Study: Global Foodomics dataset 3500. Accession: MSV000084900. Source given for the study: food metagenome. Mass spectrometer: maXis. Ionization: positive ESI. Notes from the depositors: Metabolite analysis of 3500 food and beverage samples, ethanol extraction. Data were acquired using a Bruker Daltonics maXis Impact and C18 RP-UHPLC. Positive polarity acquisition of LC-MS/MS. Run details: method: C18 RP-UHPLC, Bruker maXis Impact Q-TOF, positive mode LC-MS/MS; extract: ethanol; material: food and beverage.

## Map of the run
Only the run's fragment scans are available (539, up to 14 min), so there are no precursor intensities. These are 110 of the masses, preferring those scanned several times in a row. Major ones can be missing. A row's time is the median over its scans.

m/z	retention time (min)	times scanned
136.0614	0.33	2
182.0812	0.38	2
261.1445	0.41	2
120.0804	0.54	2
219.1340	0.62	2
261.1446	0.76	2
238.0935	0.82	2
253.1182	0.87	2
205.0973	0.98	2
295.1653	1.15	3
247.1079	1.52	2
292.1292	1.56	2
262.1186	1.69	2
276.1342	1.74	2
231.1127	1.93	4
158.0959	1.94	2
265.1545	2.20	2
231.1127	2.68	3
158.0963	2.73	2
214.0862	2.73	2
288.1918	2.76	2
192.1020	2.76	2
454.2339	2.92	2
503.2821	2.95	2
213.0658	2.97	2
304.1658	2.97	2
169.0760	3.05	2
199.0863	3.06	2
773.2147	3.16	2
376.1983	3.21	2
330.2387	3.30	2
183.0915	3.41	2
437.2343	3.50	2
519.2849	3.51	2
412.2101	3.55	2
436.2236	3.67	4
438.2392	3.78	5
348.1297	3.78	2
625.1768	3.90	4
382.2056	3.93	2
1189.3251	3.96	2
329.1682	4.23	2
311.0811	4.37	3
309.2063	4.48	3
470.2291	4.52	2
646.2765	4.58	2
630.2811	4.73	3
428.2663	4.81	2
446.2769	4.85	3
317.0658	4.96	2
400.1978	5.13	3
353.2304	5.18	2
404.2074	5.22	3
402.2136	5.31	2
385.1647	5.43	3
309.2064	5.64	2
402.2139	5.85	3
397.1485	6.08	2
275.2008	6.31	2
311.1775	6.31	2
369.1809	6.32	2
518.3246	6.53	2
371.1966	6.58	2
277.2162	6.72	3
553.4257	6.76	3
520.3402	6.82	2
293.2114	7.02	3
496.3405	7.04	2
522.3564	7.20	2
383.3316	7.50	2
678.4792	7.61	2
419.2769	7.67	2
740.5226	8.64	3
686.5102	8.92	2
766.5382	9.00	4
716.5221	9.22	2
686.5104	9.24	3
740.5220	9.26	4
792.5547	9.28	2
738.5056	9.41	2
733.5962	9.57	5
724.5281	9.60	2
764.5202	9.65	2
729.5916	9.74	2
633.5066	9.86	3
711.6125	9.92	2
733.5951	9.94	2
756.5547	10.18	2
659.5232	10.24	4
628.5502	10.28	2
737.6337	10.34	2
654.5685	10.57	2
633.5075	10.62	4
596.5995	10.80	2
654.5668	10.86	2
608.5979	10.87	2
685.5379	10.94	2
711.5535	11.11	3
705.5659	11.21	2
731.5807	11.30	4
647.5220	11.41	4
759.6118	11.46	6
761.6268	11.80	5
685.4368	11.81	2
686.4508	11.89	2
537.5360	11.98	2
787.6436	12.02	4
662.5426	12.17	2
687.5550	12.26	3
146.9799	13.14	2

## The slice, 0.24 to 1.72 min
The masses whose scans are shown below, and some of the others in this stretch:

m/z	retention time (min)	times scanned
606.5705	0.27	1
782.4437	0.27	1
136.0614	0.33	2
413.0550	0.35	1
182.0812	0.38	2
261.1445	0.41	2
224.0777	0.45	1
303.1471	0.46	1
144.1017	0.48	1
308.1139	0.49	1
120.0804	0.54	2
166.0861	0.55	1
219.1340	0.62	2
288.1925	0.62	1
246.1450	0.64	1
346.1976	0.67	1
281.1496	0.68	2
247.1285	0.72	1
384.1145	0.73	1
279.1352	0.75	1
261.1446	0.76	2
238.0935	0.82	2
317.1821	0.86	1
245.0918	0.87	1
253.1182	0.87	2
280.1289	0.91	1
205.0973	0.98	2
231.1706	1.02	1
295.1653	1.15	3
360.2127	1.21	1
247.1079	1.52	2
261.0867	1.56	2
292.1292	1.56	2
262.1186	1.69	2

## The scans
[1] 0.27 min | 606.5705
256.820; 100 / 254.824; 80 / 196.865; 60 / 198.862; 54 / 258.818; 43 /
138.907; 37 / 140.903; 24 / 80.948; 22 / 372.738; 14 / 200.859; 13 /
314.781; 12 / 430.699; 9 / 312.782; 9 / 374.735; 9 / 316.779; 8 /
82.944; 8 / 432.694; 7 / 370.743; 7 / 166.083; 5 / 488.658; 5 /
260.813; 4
Reads as inorganic or metal-containing ion.

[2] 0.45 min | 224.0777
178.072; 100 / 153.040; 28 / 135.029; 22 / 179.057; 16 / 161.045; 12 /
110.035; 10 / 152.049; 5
Likely formula C8H9N5O3 ([M+H]+, ion C8H10N5O3+). Class: Carboxylic acids and derivatives.
Peak assignments: 178.072 C7H8N5O+ (loss of CH2O2); 161.045 C7H5N4O+ (loss of CH5NO2); 153.040 C5H5N4O2+ (loss of C3H5NO); 135.029 C5H3N4O+ (loss of C3H7NO2); 110.035 C4H4N3O+ (loss of C4H6N2O2)
Ranked candidates for C8H9N5O3 [M+H]+: 2-[(6-oxo-1,7-dihydropurin-2-yl)amino]propanoic acid, CC(Nc1nc2nc[nH]c2c(=O)[nH]1)C(=O)O (47%); N2-Carboxyethyl-guanine, O=C(O)CCNc1nc2nc[nH]c2c(=O)[nH]1 (8%); something else (45%)

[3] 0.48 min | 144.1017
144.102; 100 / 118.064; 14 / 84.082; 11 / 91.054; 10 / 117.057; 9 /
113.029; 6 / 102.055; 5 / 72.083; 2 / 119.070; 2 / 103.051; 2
Ion formula probably C7H14NO2+.

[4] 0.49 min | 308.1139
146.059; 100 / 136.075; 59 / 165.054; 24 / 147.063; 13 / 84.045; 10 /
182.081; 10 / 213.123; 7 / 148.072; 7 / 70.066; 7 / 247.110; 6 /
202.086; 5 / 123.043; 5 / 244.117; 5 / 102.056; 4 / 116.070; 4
Small ions: 136.075 C8H10NO+, 84.045 C4H6NO+.

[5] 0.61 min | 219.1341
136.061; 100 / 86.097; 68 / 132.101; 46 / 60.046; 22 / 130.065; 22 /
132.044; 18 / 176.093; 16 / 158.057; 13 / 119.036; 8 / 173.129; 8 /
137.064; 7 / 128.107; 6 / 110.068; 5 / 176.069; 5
Ion formula C9H19N2O4+; adduct and structure open.

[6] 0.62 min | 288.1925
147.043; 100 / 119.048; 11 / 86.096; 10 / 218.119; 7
Ion formula probably C13H26N3O4+. This scan alone may not settle the call.
Peak assignments: 147.043 C9H7O2+; 119.048 C8H7O+; 86.096 C5H12N+

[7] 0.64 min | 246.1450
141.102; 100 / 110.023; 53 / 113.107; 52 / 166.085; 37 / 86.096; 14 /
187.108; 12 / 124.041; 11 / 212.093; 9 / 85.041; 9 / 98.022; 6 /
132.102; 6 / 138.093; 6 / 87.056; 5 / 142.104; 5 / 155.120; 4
[M+H]+ of C10H19N3O4; a weak lead is Asn-Leu, CC(C)CC(NC(=O)C(N)CC(N)=O)C(=O)O or something close to it. Class: Carboxylic acids and derivatives.
Peak assignments: 187.108 C8H15N2O3+ (loss of C2H5NO); 166.085 C9H12NO2+; 141.102 C7H13N2O+ (loss of C3H7NO3); 132.102 C6H14NO2+ (loss of C4H6N2O2); 113.107 C6H13N2+ (loss of C4H7NO4); 110.023 C5H4NO2+; 98.022 C4H4NO2+ (loss of C6H16N2O2); 86.096 C5H12N+ (loss of C5H8N2O4)

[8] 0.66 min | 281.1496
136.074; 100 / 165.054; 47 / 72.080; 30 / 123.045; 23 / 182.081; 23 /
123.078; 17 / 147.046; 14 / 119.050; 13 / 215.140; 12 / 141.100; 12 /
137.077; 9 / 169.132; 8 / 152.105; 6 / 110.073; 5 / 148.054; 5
[M+H]+ of C14H20N2O4; a weak lead is Tyrosyl-Valine, CC(C)C(NC(=O)C(N)Cc1ccc(O)cc1)C(=O)O or something close to it. Class: Carboxylic acids and derivatives. This scan alone may not settle the call.
Peak assignments: 182.081 C9H12NO3+ (loss of C5H9NO); 169.132 C9H17N2O+ (loss of C5H4O3); 165.054 C9H9O3+ (loss of C5H12N2O); 136.074 C8H10NO+ (loss of C6H11NO3); 123.045 C7H7O2+ (loss of C7H14N2O2); 72.080 C4H10N+

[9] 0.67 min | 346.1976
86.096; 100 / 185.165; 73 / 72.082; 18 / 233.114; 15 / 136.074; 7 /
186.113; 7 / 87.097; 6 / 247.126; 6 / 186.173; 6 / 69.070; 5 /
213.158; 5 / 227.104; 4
Likely formula C15H27N3O6 ([M+H]+, ion C15H28N3O6+). Class: Polypeptides.
Peak assignments: 185.165 C10H21N2O+ (loss of C5H7NO5); 86.096 C5H12N+; 69.070 C5H9+

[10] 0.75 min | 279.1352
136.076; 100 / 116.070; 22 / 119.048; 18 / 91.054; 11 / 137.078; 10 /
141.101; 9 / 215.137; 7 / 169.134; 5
[M+H]+ of C14H18N2O4; probably tyrosyl-proline, NC(Cc1ccc(O)cc1)C(=O)N1CCCC1C(=O)O or a near isomer. Class: Carboxylic acids and derivatives.
Peak assignments: 141.101 C7H13N2O+ (loss of C7H6O3); 136.076 C8H10NO+ (loss of C6H9NO3); 119.048 C8H7O+ (loss of C6H12N2O3); 116.070 C5H10NO2+ (loss of C9H9NO2); 91.054 C7H7+ (loss of C7H12N2O4)

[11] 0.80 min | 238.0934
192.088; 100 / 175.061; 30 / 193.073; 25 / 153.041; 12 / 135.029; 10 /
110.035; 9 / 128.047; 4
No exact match. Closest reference: N2-Carboxyethyl-guanine, O=C(O)CCNc1nc2[nH]cnc2c(=O)[nH]1 ([M+H]+ 224.0778), shifted by +14.0157 (+CH2). Formula C9H11N5O3, [M+H]+. The scaffold is a hypothesis.
Peak assignments: 192.088 C8H10N5O+ (loss of CH2O2); 153.041 C5H5N4O2+ (loss of C4H7NO); 135.029 C5H3N4O+ (loss of C4H9NO2); 110.035 C4H4N3O+ (loss of C5H8N2O2)

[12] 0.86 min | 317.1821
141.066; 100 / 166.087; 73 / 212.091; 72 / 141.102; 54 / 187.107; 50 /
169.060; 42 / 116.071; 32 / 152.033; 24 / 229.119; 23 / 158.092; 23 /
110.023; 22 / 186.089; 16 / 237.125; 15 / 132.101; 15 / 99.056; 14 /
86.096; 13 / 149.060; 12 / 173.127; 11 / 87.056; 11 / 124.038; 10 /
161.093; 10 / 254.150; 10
Likely formula C13H24N4O5 ([M+H]+, ion C13H25N4O5+).
Peak assignments: 254.150 C12H20N3O3+ (loss of CH5NO2); 212.091 C10H14NO4+ (loss of C3H11N3O); 187.107 C8H15N2O3+ (loss of C5H10N2O2); 169.060 C7H9N2O3+ (loss of C6H16N2O2); 166.087 C9H12NO2+ (loss of C4H13N3O3); 161.093 C6H13N2O3+ (loss of C7H12N2O2); 158.092 C6H12N3O2+ (loss of C7H13NO3); 152.033 C7H6NO3+; 149.060 C9H9O2+; 141.102 C7H13N2O+ (loss of C6H12N2O4); 141.066 C6H9N2O2+ (loss of C7H16N2O3); 132.101 C6H14NO2+ (loss of C7H11N3O3); 116.071 C5H10NO2+; 110.023 C5H4NO2+; 99.056 C4H7N2O+; 87.056 C3H7N2O+; 86.096 C5H12N+
Ranked candidates for C13H24N4O5 [M+H]+: Ala-Asn-Ile, CCC(C)C(NC(=O)C(CC(N)=O)NC(=O)C(C)N)C(=O)O (10%); Ala-Asn-Leu, CC(C)CC(NC(=O)C(CC(N)=O)NC(=O)C(C)N)C(=O)O (4%); something else (86%)

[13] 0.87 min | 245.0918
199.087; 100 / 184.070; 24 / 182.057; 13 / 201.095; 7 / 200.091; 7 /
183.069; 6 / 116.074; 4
Likely formula C13H12N2O3 ([M+H]+, ion C13H13N2O3+).
Peak assignments: 199.087 C12H11N2O+ (loss of CH2O2)

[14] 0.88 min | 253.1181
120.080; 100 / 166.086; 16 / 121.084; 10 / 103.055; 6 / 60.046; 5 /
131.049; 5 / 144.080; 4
[M+H]+ of C12H16N2O4; a weak lead is Ser-phe, NC(CO)C(=O)NC(Cc1ccccc1)C(=O)O or something close to it. Class: Carboxylic acids and derivatives.
Peak assignments: 166.086 C9H12NO2+ (loss of C3H5NO2); 144.080 C10H10N+ (loss of C2H7NO4); 131.049 C9H7O+ (loss of C3H10N2O3); 120.080 C8H10N+ (loss of C4H7NO4); 103.055 C8H7+ (loss of C4H10N2O4)

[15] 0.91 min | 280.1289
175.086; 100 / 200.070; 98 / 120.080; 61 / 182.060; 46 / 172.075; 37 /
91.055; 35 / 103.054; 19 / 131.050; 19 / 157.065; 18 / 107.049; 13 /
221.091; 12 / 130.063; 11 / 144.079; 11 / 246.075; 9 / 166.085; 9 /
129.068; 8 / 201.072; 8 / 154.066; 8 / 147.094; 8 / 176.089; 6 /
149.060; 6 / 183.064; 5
Tentative: asparaginyl-phenylalanine (C13H17N3O4, [M+H]+), NC(=O)CC(N)C(=O)NC(Cc1ccccc1)C(=O)O, or a close isomer. Class: Organic acids and derivatives > Carboxylic acids and derivatives.
Peak assignments: 221.091 C11H13N2O3+ (loss of C2H5NO); 200.070 C12H10NO2+; 182.060 C12H8NO+; 175.086 C10H11N2O+ (loss of C3H7NO3); 172.075 C11H10NO+ (loss of C2H8N2O3); 166.085 C9H12NO2+ (loss of C4H6N2O2); 149.060 C9H9O2+ (loss of C4H9N3O2); 131.050 C9H7O+ (loss of C4H11N3O3); 120.080 C8H10N+ (loss of C5H8N2O4); 107.049 C7H7O+ (loss of C6H11N3O3); 103.054 C8H7+ (loss of C5H11N3O4); 91.055 C7H7+ (loss of C6H11N3O4)

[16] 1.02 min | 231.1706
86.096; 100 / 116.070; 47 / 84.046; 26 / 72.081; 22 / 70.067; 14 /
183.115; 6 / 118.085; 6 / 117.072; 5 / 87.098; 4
[M+H]+ of C11H22N2O3; a weak lead is H-Ile-Val-OH, CCC(C)C(N)C(=O)NC(C(=O)O)C(C)C or something close to it. Class: Carboxylic acids and derivatives.
Peak assignments: 118.085 C5H12NO2+ (loss of C6H11NO); 116.070 C5H10NO2+ (loss of C6H13NO); 86.096 C5H12N+ (loss of C6H11NO3); 72.081 C4H10N+ (loss of C7H13NO3)
Ranked candidates for C11H22N2O3 [M+H]+: H-Ile-Val-OH, CCC(C)C(N)C(=O)NC(C(=O)O)C(C)C (11%); Leucylvaline, CC(C)CC(N)C(=O)NC(C(=O)O)C(C)C (9%); something else (80%)

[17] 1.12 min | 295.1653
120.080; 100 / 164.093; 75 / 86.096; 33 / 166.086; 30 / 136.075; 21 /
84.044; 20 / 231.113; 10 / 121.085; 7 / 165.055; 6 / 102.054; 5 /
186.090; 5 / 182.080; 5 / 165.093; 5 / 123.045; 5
Likely formula C15H22N2O4 ([M+H]+, ion C15H23N2O4+). Class: Carboxylic acids and derivatives.
Peak assignments: 231.113 C13H15N2O2+; 182.080 C9H12NO3+ (loss of C6H11NO); 166.086 C9H12NO2+ (loss of C6H11NO2); 165.055 C9H9O3+ (loss of C6H14N2O); 136.075 C8H10NO+ (loss of C7H13NO3); 120.080 C8H10N+ (loss of C7H13NO4); 102.054 C4H8NO2+ (loss of C11H15NO2); 86.096 C5H12N+; 84.044 C4H6NO+
Ranked candidates for C15H22N2O4 [M+H]+: 2-(6-aminohexanoylamino)-3-(4-hydroxyphenyl)propanoic acid, NCCCCCC(=O)NC(Cc1ccc(O)cc1)C(=O)O (14%); H-Leu-Tyr-OH, CC(C)CC(N)C(=O)NC(Cc1ccc(O)cc1)C(=O)O (13%); Ile-Tyr, CCC(C)C(N)C(=O)NC(Cc1ccc(O)cc1)C(=O)O (4%); something else (69%)

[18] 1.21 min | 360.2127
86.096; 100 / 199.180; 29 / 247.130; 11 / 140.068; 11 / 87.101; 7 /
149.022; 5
Likely formula C16H29N3O6 ([M+H]+, ion C16H30N3O6+).
Peak assignments: 247.130 C13H17N3O2+•; 199.180 C11H23N2O+ (loss of C5H7NO5); 86.096 C5H12N+
Ranked candidates for C16H29N3O6 [M+H]+: Ile-Ile-Asp, CCC(C)C(N)C(=O)NC(C(=O)NC(CC(=O)O)C(=O)O)C(C)CC (11%); Ile-Leu-Asp, CCC(C)C(N)C(=O)NC(CC(C)C)C(=O)NC(CC(=O)O)C(=O)O (9%); Leu-Ile-Asp, CCC(C)C(NC(=O)C(N)CC(C)C)C(=O)NC(CC(=O)O)C(=O)O (8%); Leu-Leu-Asp, CC(C)CC(N)C(=O)NC(CC(C)C)C(=O)NC(CC(=O)O)C(=O)O (6%); something else (66%)

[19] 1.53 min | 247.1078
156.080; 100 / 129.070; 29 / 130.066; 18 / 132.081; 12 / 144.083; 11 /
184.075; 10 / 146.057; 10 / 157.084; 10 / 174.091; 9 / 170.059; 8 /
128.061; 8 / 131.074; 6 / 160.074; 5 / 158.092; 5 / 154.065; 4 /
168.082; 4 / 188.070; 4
Likely formula C13H14N2O3 ([M+H]+, ion C13H15N2O3+).
Peak assignments: 188.070 C11H10NO2+ (loss of C2H5NO); 184.075 C12H10NO+ (loss of CH5NO2); 174.091 C11H12NO+ (loss of C2H3NO2); 170.059 C11H8NO+ (loss of C2H7NO2); 160.074 C10H10NO+ (loss of C3H5NO2); 156.080 C11H10N+ (loss of C2H5NO3); 154.065 C11H8N+ (loss of C2H7NO3); 132.081 C9H10N+ (loss of C4H5NO3); 130.066 C9H8N+ (loss of C4H7NO3); 129.070 C10H9+ (loss of C3H6N2O3)
Ranked candidates for C13H14N2O3 [M+H]+: O=C(O)C1Cc2c([nH]c3ccccc23)C(CO)N1 (38%); 3-(2-acetyl-1H-indol-3-yl)-2-aminopropanoic acid, CC(=O)c1[nH]c2ccccc2c1CC(N)C(=O)O (4%); 3-(3-acetylindol-3-yl)-2-aminopropanoic acid, CC(=O)C1(CC(N)C(=O)O)C=Nc2ccccc21 (3%); something else (55%)

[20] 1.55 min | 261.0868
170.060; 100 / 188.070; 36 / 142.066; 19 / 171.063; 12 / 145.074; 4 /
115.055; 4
Tentatively O=C(O)C1Cc2c([nH]c3ccccc23)C(C(=O)O)N1 (C13H12N2O4, [M+H]+).
Peak assignments: 188.070 C11H10NO2+ (loss of C2H3NO2); 170.060 C11H8NO+ (loss of C2H5NO3); 142.066 C10H8N+ (loss of C3H5NO4); 115.055 C9H7+ (loss of C4H6N2O4)
Ranked candidates for C13H12N2O4 [M+H]+: O=C(O)C1Cc2c([nH]c3ccccc23)C(C(=O)O)N1 (59%); something else (41%)

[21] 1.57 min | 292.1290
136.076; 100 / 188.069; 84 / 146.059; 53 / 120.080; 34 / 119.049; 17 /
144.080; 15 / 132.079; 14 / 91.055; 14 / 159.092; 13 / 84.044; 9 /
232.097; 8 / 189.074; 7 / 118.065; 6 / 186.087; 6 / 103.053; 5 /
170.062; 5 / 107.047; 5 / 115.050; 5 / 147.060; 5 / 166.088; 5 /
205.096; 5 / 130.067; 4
Ion formula C14H18N3O4+; adduct and structure open. Class: Carboxylic acids and derivatives.
Peak assignments: 205.096 C11H13N2O2+ (loss of C3H5NO2); 188.069 C11H10NO2+ (loss of C3H8N2O2); 186.087 C7H12N3O3+ (loss of C7H6O); 146.059 C9H8NO+ (loss of C5H10N2O3); 144.080 C10H10N+ (loss of C4H8N2O4); 136.076 C8H10NO+ (loss of C6H8N2O3); 120.080 C8H10N+ (loss of C6H8N2O4); 119.049 C8H7O+ (loss of C6H11N3O3); 118.065 C8H8N+ (loss of C6H10N2O4); 115.050 C4H7N2O2+ (loss of C10H11NO2); 103.053 C8H7+ (loss of C6H11N3O4); 84.044 C4H6NO+

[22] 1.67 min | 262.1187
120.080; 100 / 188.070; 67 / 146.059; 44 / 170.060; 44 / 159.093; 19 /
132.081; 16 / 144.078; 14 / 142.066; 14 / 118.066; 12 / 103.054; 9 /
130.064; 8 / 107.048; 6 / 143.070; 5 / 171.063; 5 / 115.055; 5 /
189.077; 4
[M+H]+ of C13H15N3O3; probably Glycyl-tryptophan, NCC(=O)NC(Cc1c[nH]c2ccccc12)C(=O)O or a near isomer. Class: Carboxylic acids and derivatives.
Peak assignments: 188.070 C11H10NO2+ (loss of C2H6N2O); 170.060 C11H8NO+ (loss of C2H8N2O2); 146.059 C9H8NO+ (loss of C4H8N2O2); 142.066 C10H8N+ (loss of C3H8N2O3); 132.081 C9H10N+ (loss of C4H6N2O3); 130.064 C9H8N+ (loss of C4H8N2O3); 120.080 C8H10N+ (loss of C5H6N2O3); 115.055 C9H7+ (loss of C4H9N3O3); 103.054 C8H7+ (loss of C5H9N3O3)

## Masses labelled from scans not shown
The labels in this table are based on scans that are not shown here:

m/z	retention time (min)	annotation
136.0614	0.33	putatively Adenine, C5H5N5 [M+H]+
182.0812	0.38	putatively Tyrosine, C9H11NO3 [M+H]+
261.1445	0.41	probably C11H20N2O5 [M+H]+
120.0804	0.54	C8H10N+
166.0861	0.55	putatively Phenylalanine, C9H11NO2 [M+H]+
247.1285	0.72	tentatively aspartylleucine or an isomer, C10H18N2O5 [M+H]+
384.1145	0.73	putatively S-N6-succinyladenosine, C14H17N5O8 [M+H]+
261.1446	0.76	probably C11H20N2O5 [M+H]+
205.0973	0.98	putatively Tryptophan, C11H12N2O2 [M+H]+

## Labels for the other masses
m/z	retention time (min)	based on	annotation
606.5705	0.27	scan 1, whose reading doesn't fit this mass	unlabelled
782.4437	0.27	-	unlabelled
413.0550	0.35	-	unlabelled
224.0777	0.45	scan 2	probably C8H9N5O3 [M+H]+
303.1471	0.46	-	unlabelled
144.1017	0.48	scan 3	tentatively C7H14NO2+
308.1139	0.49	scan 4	unlabelled
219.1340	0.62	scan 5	probably C9H19N2O4+
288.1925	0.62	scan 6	tentatively C13H26N3O4+
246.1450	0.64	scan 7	tentatively Asn-Leu or an isomer, C10H19N3O4 [M+H]+
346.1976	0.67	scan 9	probably C15H27N3O6 [M+H]+
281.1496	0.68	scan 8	tentatively Tyrosyl-Valine or an isomer, C14H20N2O4 [M+H]+
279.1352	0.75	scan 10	likely tyrosyl-proline or an isomer, C14H18N2O4 [M+H]+
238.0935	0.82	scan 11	probably C9H11N5O3 [M+H]+
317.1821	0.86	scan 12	probably C13H24N4O5 [M+H]+
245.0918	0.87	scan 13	probably C13H12N2O3 [M+H]+
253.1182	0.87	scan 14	tentatively Ser-phe or an isomer, C12H16N2O4 [M+H]+
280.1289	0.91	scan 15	tentatively asparaginyl-phenylalanine or an isomer, C13H17N3O4 [M+H]+
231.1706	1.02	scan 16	tentatively H-Ile-Val-OH or an isomer, C11H22N2O3 [M+H]+
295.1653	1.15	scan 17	probably C15H22N2O4 [M+H]+
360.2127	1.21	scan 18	probably C16H29N3O6 [M+H]+
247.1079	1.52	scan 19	probably C13H14N2O3 [M+H]+
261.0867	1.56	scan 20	tentatively O=C(O)C1Cc2c([nH]c3ccccc23)C(C(=O)O)N1, C13H12N2O4 [M+H]+
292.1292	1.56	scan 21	C14H18N3O4+
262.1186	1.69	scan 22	likely Glycyl-tryptophan or an isomer, C13H15N3O3 [M+H]+